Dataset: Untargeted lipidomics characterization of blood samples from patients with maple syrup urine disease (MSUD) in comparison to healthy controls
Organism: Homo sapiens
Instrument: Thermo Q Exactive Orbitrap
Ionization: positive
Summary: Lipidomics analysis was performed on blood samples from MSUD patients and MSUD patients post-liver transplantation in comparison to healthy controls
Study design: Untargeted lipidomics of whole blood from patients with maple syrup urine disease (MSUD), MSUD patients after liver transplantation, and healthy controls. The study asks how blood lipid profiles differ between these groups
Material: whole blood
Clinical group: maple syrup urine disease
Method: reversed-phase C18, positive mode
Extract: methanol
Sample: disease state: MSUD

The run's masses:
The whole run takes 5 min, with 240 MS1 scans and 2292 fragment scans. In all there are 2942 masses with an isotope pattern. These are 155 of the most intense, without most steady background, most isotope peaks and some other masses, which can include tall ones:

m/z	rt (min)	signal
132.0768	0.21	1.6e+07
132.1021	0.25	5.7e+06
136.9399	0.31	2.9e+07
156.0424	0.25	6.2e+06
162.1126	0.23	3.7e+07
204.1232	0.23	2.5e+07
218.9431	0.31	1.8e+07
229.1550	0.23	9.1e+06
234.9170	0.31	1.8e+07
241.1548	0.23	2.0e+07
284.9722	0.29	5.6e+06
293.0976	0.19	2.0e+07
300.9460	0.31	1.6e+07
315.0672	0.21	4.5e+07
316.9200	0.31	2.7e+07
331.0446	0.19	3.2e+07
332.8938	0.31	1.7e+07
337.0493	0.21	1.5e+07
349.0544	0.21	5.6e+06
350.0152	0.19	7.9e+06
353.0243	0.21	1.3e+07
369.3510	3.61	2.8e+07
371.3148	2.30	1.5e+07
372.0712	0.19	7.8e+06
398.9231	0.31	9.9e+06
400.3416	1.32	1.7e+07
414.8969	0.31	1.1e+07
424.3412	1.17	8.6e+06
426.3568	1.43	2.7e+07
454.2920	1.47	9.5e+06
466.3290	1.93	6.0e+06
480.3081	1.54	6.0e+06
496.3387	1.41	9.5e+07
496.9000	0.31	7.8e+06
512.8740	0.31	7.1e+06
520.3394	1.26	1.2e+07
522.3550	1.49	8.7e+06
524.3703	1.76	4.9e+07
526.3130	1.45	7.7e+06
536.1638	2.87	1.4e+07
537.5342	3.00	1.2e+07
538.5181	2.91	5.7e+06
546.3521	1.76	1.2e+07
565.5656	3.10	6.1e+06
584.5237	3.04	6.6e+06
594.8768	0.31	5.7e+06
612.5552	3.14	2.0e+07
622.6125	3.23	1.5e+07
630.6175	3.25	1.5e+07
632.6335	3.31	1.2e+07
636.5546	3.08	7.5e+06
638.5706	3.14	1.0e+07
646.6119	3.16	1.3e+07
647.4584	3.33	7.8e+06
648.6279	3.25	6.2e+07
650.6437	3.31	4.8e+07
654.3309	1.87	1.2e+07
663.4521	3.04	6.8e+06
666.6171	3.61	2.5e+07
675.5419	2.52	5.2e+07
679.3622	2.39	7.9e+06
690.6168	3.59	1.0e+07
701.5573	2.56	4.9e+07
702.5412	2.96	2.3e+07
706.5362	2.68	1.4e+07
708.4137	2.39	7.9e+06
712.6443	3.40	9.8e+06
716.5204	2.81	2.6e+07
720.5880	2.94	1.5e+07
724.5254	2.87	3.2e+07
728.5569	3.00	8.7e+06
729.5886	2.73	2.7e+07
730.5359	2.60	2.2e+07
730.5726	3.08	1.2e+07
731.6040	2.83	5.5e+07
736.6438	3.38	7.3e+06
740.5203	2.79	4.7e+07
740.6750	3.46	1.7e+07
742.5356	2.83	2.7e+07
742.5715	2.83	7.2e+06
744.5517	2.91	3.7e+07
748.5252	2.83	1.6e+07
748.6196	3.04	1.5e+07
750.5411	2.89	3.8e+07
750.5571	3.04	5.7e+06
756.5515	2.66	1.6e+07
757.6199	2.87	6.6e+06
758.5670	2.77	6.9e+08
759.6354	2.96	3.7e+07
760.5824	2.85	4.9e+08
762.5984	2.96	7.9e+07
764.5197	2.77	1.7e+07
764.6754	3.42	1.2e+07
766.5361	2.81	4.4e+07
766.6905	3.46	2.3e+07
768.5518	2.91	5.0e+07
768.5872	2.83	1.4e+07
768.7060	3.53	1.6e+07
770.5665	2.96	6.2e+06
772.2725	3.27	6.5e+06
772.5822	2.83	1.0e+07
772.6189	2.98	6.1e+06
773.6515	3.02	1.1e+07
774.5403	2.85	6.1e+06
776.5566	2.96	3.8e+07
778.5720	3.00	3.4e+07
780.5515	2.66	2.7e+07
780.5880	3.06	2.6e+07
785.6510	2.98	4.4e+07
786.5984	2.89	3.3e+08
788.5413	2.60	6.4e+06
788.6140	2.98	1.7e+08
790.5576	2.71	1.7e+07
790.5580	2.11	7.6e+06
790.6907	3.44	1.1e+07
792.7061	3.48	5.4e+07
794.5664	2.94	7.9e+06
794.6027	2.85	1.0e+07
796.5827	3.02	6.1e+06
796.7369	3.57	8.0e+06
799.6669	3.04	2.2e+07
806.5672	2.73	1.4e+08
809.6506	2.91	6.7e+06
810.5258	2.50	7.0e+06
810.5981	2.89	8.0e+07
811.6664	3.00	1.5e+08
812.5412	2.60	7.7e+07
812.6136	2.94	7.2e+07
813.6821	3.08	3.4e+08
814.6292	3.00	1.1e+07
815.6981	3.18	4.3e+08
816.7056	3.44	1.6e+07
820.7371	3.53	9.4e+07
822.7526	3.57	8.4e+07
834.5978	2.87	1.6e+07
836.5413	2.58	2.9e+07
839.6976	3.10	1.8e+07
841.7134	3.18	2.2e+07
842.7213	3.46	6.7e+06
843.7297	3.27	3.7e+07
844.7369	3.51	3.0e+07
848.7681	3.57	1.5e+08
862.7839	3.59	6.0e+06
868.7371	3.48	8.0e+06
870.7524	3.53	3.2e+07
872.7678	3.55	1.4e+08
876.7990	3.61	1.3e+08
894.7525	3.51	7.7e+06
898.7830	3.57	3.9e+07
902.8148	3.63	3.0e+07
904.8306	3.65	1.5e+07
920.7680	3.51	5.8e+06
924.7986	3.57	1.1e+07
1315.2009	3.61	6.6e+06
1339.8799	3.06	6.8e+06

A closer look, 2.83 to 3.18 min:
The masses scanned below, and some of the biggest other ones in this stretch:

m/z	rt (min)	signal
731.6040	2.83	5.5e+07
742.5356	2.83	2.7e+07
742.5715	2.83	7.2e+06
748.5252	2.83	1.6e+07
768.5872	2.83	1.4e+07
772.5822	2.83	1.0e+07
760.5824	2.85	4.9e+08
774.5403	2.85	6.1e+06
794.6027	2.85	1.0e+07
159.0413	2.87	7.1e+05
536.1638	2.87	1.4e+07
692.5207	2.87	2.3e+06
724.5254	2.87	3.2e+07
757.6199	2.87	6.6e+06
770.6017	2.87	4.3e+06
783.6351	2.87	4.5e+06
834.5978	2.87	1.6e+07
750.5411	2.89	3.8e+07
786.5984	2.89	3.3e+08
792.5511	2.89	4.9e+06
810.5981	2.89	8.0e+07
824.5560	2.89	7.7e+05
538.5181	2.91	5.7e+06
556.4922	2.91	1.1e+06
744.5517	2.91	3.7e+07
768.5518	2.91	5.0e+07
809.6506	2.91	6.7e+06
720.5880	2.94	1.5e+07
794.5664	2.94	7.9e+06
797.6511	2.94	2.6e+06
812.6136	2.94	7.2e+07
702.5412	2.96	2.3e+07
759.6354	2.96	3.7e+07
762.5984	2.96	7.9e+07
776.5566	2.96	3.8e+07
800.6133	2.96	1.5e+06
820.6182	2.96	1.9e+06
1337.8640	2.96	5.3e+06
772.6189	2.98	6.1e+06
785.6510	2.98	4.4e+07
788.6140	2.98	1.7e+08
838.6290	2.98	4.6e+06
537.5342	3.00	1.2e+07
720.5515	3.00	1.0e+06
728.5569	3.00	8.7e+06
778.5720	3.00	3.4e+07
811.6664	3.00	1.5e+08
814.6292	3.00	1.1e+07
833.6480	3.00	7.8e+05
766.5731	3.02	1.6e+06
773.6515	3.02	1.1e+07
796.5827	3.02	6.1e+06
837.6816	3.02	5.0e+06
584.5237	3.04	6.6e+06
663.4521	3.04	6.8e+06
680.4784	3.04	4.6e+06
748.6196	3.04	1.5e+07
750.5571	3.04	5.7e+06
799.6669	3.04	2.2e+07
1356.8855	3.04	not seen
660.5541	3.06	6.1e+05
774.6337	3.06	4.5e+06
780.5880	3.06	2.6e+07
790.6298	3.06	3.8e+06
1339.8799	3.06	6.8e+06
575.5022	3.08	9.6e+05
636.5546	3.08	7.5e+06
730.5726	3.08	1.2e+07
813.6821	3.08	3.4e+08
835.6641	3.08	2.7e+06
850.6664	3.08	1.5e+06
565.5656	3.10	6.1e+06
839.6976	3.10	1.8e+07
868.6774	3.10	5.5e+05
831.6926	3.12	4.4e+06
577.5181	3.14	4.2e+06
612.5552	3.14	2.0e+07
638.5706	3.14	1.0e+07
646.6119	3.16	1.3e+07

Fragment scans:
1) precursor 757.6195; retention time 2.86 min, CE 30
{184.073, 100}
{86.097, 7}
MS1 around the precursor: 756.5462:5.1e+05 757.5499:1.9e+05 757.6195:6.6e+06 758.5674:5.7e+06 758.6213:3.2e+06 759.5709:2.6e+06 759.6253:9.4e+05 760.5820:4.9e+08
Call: [M+H]+ of SM 38:2;O2, C43H85N2O6P (rule-based lipid annotation).
Peak assignments:
86.097 C5H12N+

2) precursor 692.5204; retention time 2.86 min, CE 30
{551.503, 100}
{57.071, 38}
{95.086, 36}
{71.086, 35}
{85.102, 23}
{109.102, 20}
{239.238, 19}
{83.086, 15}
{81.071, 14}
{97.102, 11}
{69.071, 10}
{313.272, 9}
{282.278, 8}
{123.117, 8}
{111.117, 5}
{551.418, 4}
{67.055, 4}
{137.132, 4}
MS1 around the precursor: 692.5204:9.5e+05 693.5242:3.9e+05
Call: Level 3: PE 32:0 | C37H74NO8P | [M+H]+.
Peak assignments:
57.071 C4H9+
69.071 C5H9+
71.086 C5H11+
81.071 C6H9+
83.086 C6H11+
85.102 C6H13+
95.086 C7H11+
97.102 C7H13+
109.102 C8H13+
111.117 C8H15+
123.117 C9H15+
239.238 C16H31O+

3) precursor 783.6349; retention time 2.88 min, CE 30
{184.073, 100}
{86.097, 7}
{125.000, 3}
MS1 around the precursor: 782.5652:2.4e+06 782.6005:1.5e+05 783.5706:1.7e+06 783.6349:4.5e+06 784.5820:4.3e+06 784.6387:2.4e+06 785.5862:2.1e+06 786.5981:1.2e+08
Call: Likely formula C45H87N2O6P ([M+H]+, ion C45H88N2O6P+).
Peak assignments:
86.097 C5H12N+
184.073 C5H15NO4P+

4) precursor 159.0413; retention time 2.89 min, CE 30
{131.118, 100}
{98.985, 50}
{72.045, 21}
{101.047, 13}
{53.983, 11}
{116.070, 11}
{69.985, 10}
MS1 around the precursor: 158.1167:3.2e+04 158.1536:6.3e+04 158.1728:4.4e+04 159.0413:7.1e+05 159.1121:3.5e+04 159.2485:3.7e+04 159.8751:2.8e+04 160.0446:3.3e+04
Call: No formula scored well. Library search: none.

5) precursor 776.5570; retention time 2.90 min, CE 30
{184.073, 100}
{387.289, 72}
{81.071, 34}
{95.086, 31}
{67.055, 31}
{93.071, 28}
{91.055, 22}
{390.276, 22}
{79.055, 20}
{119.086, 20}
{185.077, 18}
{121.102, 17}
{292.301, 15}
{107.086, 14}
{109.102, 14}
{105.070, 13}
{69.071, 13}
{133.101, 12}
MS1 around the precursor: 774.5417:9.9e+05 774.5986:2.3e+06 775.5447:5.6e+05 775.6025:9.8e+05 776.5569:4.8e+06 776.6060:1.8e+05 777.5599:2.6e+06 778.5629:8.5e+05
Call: Ion formula C45H79NO7P+; adduct and structure open.
Peak assignments:
67.055 C5H7+
69.071 C5H9+
79.055 C6H7+
81.071 C6H9+
91.055 C7H7+
93.071 C7H9+
95.086 C7H11+
105.070 C8H9+
107.086 C8H11+
109.102 C8H13+
119.086 C9H11+
121.102 C9H13+
133.101 C10H13+
184.073 C5H15NO4P+
292.301 C20H38N+

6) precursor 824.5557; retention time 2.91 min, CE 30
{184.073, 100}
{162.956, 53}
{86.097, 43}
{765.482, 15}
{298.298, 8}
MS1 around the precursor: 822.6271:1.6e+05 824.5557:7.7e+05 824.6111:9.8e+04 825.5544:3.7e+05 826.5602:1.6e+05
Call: [M+K]+ of PC 36:2, C44H84NO8P. This ion alone may not settle the call.
Peak assignments:
86.097 C5H12N+
162.956 C2H5KO4P+

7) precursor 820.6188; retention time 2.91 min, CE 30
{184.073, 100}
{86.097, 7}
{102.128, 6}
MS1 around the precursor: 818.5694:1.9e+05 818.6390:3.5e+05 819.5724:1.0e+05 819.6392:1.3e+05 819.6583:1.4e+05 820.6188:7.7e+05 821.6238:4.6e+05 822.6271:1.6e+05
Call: Level 3: PC O-40:6 | C48H86NO7P | [M+H]+.
Peak assignments:
86.097 C5H12N+
102.128 C6H16N+
184.073 C5H15NO4P+

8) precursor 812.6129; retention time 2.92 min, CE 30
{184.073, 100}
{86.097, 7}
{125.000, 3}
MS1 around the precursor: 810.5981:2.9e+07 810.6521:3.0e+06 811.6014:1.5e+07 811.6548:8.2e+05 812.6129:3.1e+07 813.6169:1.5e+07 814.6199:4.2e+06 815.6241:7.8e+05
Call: phosphatidylcholine; PC 38:3; C46H86NO8P; [M+H]+. Sum composition; the individual chains are not resolved.
Peak assignments:
86.097 C5H12N+

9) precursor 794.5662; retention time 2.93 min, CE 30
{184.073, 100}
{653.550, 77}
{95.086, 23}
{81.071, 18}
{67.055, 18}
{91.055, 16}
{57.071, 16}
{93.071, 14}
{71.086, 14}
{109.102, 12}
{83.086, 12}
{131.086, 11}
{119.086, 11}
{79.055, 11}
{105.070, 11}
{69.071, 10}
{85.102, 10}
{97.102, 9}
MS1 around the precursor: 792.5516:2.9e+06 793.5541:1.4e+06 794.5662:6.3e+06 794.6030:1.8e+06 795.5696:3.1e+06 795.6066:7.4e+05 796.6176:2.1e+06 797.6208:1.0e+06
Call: Ion formula C45H81NO8P+; adduct and structure open.
Peak assignments:
57.071 C4H9+
67.055 C5H7+
69.071 C5H9+
71.086 C5H11+
79.055 C6H7+
81.071 C6H9+
83.086 C6H11+
85.102 C6H13+
91.055 C7H7+
93.071 C7H9+
95.086 C7H11+
97.102 C7H13+
105.070 C8H9+
109.102 C8H13+
119.086 C9H11+
131.086 C10H11+
184.073 C5H15NO4P+

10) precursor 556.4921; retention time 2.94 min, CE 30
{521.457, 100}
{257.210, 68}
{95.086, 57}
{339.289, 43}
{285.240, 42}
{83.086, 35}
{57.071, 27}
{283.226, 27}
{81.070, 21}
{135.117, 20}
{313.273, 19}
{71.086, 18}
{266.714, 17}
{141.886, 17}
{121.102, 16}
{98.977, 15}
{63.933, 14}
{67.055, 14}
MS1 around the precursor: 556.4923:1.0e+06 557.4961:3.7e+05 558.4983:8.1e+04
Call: Lipid: DG 30:1 (C33H62O5, [M+NH4]+). Only the total of carbons and double bonds is known.
Peak assignments:
57.071 C4H9+
67.055 C5H7+
71.086 C5H11+
81.070 C6H9+
83.086 C6H11+
95.086 C7H11+
121.102 C9H13+
135.117 C10H15+
521.457 C33H61O4+ (H2O + NH3 lost)

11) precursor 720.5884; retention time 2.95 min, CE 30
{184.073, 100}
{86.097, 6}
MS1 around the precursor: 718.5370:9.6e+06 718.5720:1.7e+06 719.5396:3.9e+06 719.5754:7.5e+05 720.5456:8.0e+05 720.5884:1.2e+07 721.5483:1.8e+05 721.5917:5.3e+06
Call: Level 3: PC O-32:0 | C40H82NO7P | [M+H]+.
Peak assignments:
86.097 C5H12N+

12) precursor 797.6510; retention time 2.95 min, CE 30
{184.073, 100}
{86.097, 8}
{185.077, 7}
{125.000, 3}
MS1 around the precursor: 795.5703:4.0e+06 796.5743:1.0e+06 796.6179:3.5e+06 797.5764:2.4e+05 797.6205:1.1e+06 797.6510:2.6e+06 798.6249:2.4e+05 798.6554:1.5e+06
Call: Ion formula C46H90N2O6P+; adduct and structure open.
Peak assignments:
86.097 C5H12N+
184.073 C5H15NO4P+

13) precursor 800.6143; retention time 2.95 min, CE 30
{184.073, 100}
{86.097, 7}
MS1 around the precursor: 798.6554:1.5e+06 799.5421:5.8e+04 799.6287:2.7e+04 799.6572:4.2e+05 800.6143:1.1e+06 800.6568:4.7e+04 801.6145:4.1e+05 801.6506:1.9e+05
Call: Ion formula C45H87NO8P+; adduct and structure open.
Peak assignments:
86.097 C5H12N+
184.073 C5H15NO4P+

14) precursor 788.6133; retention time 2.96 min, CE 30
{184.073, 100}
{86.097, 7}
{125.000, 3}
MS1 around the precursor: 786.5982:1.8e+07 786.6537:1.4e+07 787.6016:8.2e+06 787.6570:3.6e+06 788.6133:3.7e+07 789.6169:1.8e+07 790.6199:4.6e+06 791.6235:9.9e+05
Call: Ion formula C44H87NO8P+; adduct and structure open. Class: Glycerophospholipids.
Peak assignments:
86.097 C5H12N+

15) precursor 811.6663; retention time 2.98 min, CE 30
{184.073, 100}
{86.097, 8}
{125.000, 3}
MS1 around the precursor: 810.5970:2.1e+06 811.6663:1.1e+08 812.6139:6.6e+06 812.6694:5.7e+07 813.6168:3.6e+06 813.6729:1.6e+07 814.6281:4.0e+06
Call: [M+H]+ of SM 42:3;O2, C47H91N2O6P (rule-based lipid annotation).
Peak assignments:
86.097 C5H12N+
184.073 C5H15NO4P+

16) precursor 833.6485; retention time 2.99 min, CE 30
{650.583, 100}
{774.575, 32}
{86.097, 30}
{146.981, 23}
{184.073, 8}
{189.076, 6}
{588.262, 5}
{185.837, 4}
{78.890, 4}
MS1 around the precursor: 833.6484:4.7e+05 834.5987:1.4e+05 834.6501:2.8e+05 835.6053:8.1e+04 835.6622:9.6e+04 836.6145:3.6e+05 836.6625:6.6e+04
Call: Appears at about the same time as scan 15, and together they fit one molecule, C47H91N2O6P, as [M+H]+ there and [M+Na]+ here. The ion is then C47H91N2NaO6P+.
Peak assignments:
86.097 C5H12N+

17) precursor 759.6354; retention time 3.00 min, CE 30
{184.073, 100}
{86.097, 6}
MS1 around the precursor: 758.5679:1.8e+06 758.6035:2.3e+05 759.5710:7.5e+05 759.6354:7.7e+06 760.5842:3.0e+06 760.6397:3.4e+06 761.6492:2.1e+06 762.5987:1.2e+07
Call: Level 3: SM 38:1;O2 | C43H87N2O6P | [M+H]+. Only the total of carbons and double bonds is known.
Peak assignments:
86.097 C5H12N+
184.073 C5H15NO4P+

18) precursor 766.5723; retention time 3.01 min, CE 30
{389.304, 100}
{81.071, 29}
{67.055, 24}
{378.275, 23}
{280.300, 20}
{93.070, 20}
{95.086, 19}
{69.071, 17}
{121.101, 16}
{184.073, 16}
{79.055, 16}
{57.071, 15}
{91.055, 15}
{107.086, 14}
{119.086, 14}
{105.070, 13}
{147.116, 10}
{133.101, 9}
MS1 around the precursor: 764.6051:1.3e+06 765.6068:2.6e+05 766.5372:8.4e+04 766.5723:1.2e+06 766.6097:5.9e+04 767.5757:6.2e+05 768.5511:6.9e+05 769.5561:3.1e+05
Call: Ion formula C44H81NO7P+; adduct and structure open.
Peak assignments:
57.071 C4H9+
67.055 C5H7+
69.071 C5H9+
79.055 C6H7+
81.071 C6H9+
91.055 C7H7+
93.070 C7H9+
95.086 C7H11+
105.070 C8H9+
107.086 C8H11+
119.086 C9H11+
121.101 C9H13+
133.101 C10H13+
184.073 C5H15NO4P+

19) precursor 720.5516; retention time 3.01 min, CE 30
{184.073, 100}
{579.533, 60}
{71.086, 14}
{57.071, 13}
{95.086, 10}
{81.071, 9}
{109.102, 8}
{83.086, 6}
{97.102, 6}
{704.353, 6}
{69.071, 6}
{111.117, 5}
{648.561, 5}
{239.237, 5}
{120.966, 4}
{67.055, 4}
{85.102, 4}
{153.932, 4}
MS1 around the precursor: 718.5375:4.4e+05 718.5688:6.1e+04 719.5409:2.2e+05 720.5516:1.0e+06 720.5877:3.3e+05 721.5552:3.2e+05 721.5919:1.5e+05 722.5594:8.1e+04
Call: Ion formula C39H79NO8P+; adduct and structure open.
Peak assignments:
57.071 C4H9+
67.055 C5H7+
69.071 C5H9+
71.086 C5H11+
81.071 C6H9+
83.086 C6H11+
85.102 C6H13+
95.086 C7H11+
97.102 C7H13+
109.102 C8H13+
111.117 C8H15+
184.073 C5H15NO4P+
239.237 C16H31O+

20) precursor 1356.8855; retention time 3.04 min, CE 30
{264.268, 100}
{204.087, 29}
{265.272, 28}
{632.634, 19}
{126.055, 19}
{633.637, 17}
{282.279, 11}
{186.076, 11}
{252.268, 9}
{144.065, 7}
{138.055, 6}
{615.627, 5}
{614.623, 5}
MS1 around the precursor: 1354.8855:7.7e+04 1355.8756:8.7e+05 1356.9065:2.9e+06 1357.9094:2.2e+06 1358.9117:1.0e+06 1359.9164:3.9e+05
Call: Best ion formula, uncertain: C71H126N3O21+.

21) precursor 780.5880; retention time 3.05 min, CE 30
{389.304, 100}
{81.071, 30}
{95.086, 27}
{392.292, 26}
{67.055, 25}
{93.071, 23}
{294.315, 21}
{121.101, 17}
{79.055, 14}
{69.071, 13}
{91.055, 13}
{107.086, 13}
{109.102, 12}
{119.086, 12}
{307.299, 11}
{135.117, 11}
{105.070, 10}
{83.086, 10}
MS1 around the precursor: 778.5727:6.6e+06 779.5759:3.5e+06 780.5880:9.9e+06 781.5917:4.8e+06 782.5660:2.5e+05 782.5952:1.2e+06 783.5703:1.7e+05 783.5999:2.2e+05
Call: Ion formula C45H83NO7P+; adduct and structure open.
Peak assignments:
67.055 C5H7+
69.071 C5H9+
79.055 C6H7+
81.071 C6H9+
83.086 C6H11+
91.055 C7H7+
93.071 C7H9+
95.086 C7H11+
105.070 C8H9+
107.086 C8H11+
109.102 C8H13+
119.086 C9H11+
121.101 C9H13+
135.117 C10H15+

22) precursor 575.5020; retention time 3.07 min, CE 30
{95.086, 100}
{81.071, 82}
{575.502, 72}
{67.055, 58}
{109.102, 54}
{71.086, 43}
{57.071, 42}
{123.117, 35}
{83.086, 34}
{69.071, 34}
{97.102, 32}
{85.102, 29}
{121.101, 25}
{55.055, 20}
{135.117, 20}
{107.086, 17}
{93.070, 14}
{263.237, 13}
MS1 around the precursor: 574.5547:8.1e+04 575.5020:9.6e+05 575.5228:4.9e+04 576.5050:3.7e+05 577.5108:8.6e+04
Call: Precursor ion composition C37H67O4+; no structure assigned.
Peak assignments:
55.055 C4H7+
57.071 C4H9+
67.055 C5H7+
69.071 C5H9+
71.086 C5H11+
81.071 C6H9+
83.086 C6H11+
85.102 C6H13+
93.070 C7H9+
95.086 C7H11+
97.102 C7H13+
107.086 C8H11+
109.102 C8H13+
121.101 C9H13+
123.117 C9H15+
135.117 C10H15+
575.502 precursor

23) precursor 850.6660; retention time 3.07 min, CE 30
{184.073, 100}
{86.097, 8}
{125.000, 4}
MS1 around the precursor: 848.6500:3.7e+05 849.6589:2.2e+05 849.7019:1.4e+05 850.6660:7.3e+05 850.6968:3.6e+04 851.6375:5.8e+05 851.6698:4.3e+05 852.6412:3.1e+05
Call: Level 3: PC O-42:5 | C50H92NO7P | [M+H]+. Only the total of carbons and double bonds is known.
Peak assignments:
86.097 C5H12N+
184.073 C5H15NO4P+

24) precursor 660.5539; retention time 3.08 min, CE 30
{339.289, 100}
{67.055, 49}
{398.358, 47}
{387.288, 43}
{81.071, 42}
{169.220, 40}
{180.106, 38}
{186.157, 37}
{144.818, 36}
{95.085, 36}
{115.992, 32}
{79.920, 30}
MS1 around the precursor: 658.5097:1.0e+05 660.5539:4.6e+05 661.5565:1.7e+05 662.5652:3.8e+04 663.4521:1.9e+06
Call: Ion formula C39H75NNaO5+; adduct and structure open. This ion alone may not settle the call.
Peak assignments:
67.055 C5H7+
81.071 C6H9+
95.085 C7H11+
339.289 C19H40NaO3+
387.288 C23H40NaO3+

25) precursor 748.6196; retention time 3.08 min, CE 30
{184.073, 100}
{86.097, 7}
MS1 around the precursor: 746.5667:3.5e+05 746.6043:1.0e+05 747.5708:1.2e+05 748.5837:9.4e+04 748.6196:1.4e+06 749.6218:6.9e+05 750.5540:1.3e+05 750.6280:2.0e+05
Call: [M+H]+ of PC O-34:0, C42H86NO7P (rule-based lipid annotation).
Peak assignments:
86.097 C5H12N+
184.073 C5H15NO4P+

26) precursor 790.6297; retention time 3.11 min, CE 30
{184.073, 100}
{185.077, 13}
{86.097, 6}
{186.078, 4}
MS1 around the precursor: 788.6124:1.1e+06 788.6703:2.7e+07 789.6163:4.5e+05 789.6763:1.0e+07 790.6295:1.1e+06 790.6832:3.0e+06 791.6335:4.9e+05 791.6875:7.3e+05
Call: Ion formula C44H89NO8P+; adduct and structure open.
Peak assignments:
86.097 C5H12N+
184.073 C5H15NO4P+

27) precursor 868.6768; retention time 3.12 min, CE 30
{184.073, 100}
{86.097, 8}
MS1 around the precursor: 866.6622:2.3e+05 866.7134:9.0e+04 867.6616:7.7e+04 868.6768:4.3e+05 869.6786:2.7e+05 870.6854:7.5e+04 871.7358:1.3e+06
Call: PC 42:3, C50H94NO8P, [M+H]+; phosphatidylcholine by its class-specific fragments.
Peak assignments:
86.097 C5H12N+
184.073 C5H15NO4P+

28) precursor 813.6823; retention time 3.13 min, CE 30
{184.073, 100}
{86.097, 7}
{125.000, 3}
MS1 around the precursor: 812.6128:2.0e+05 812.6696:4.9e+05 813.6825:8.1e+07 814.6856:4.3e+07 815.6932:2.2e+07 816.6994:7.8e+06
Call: Level 3: SM 42:2;O2 | C47H93N2O6P | [M+H]+.
Peak assignments:
86.097 C5H12N+
184.073 C5H15NO4P+

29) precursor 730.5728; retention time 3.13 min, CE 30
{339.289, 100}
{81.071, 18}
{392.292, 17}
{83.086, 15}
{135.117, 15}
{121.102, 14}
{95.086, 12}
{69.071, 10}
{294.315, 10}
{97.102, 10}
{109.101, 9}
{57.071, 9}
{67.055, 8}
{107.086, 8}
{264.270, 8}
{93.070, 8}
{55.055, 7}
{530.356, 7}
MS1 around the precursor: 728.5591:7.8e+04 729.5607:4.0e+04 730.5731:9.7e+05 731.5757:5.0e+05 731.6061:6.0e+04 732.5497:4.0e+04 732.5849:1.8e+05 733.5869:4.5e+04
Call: Ion formula C41H81NO7P+; adduct and structure open.

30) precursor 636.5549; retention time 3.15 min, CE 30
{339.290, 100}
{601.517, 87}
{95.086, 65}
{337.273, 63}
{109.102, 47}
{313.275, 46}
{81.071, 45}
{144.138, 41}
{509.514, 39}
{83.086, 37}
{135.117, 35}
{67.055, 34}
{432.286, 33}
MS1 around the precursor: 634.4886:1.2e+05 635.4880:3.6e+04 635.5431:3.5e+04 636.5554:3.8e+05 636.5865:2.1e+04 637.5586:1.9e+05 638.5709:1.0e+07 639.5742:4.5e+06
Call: Likely formula C39H70O5 ([M+NH4]+, ion C39H74NO5+). Class: Glycerolipids. A better scan would help confirm this.
Peak assignments:
67.055 C5H7+
81.071 C6H9+
83.086 C6H11+
95.086 C7H11+
109.102 C8H13+
135.117 C10H15+
313.275 C19H37O3+
339.290 C21H39O3+

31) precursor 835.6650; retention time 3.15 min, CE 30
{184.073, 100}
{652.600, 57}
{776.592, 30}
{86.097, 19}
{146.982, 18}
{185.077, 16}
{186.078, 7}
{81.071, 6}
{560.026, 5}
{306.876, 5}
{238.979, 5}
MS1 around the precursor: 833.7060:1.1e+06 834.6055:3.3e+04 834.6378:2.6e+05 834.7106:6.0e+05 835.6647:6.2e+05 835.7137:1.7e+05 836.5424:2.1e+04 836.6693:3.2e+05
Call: Comes out with scan 28, and the two masses fit one molecule, C47H93N2O6P, as [M+H]+ there and [M+Na]+ here. That would make the ion C47H93N2NaO6P+.
Peak assignments:
81.071 C6H9+
86.097 C5H12N+

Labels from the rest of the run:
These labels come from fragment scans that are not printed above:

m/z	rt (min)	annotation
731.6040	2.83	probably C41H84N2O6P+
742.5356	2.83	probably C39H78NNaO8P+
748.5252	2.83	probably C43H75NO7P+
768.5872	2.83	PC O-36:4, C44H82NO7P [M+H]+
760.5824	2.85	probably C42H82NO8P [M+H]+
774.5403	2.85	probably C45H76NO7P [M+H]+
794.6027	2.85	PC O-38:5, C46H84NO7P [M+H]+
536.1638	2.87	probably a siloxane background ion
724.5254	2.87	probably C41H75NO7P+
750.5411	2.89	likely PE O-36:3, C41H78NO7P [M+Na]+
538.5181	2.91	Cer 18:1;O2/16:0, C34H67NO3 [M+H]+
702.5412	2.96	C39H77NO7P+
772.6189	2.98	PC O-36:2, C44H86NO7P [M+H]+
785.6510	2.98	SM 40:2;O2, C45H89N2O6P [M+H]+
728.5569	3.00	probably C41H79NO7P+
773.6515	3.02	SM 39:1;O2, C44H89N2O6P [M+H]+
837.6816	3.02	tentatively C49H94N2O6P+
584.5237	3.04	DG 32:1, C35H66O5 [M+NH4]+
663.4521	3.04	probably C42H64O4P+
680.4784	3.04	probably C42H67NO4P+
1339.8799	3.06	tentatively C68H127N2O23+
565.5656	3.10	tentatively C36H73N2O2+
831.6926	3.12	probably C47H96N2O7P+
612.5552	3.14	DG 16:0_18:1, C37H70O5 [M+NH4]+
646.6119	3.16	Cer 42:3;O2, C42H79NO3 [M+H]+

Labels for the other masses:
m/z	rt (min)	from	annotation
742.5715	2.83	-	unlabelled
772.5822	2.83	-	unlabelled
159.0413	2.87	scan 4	unlabelled
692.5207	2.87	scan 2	PE 32:0, C37H74NO8P [M+H]+
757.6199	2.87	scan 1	SM 38:2;O2, C43H85N2O6P [M+H]+
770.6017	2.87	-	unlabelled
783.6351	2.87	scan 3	probably C45H87N2O6P [M+H]+
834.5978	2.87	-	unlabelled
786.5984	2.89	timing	probably [M+H]+ of the molecule that gives 824.5560 (likely PC 36:2)
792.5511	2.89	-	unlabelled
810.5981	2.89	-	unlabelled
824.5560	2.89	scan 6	likely PC 36:2, C44H84NO8P [M+K]+
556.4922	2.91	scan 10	DG 30:1, C33H62O5 [M+NH4]+
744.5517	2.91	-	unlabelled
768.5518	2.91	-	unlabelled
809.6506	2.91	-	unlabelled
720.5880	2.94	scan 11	PC O-32:0, C40H82NO7P [M+H]+
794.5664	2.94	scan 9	C45H81NO8P+
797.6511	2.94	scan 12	C46H90N2O6P+
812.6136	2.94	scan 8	PC 38:3, C46H86NO8P [M+H]+
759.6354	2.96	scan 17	SM 38:1;O2, C43H87N2O6P [M+H]+
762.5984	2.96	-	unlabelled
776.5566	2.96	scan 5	C45H79NO7P+
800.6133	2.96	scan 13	C45H87NO8P+
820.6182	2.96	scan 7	PC O-40:6, C48H86NO7P [M+H]+
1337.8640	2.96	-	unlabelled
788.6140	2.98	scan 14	C44H87NO8P+
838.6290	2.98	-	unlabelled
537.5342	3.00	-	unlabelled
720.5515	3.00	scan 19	C39H79NO8P+
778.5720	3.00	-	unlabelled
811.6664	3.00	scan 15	SM 42:3;O2, C47H91N2O6P [M+H]+
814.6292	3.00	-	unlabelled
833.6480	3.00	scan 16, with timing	probably [M+Na]+ of the molecule that gives 811.6664 (SM 42:3;O2)
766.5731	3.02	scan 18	C44H81NO7P+
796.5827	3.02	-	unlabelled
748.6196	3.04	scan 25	PC O-34:0, C42H86NO7P [M+H]+
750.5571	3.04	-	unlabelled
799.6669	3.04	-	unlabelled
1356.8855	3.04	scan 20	tentatively C71H126N3O21+ (not in the survey scan, so doubtful)
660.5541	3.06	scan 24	probably C39H75NNaO5+
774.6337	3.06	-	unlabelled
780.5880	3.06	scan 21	C45H83NO7P+
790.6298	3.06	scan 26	C44H89NO8P+
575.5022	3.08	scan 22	C37H67O4+
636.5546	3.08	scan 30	probably C39H70O5 [M+NH4]+
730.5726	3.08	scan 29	probably C41H81NO7P+
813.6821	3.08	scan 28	SM 42:2;O2, C47H93N2O6P [M+H]+
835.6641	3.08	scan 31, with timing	probably [M+Na]+ of the molecule that gives 813.6821 (SM 42:2;O2)
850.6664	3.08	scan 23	PC O-42:5, C50H92NO7P [M+H]+
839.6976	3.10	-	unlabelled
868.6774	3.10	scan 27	PC 42:3, C50H94NO8P [M+H]+
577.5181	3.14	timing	probably [M+H-H2O]+ of the molecule that gives 612.5552 (DG 16:0_18:1)
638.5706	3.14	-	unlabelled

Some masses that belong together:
- At 2.89 min, 2 masses probably come from one molecule, likely PC 36:2 (C44H84NO8P): 824.5560 [M+K]+ and 786.5984 [M+H]+.
- At 3.00 min, 2 masses probably come from one molecule, SM 42:3;O2 (C47H91N2O6P): 811.6664 [M+H]+ and 833.6480 [M+Na]+.
- At 3.08 min, 2 masses probably come from one molecule, SM 42:2;O2 (C47H93N2O6P): 813.6821 [M+H]+ and 835.6641 [M+Na]+.
- At 3.14 min, 2 masses probably come from one molecule, DG 16:0_18:1 (C37H70O5): 612.5552 [M+NH4]+ and 577.5181 [M+H-H2O]+.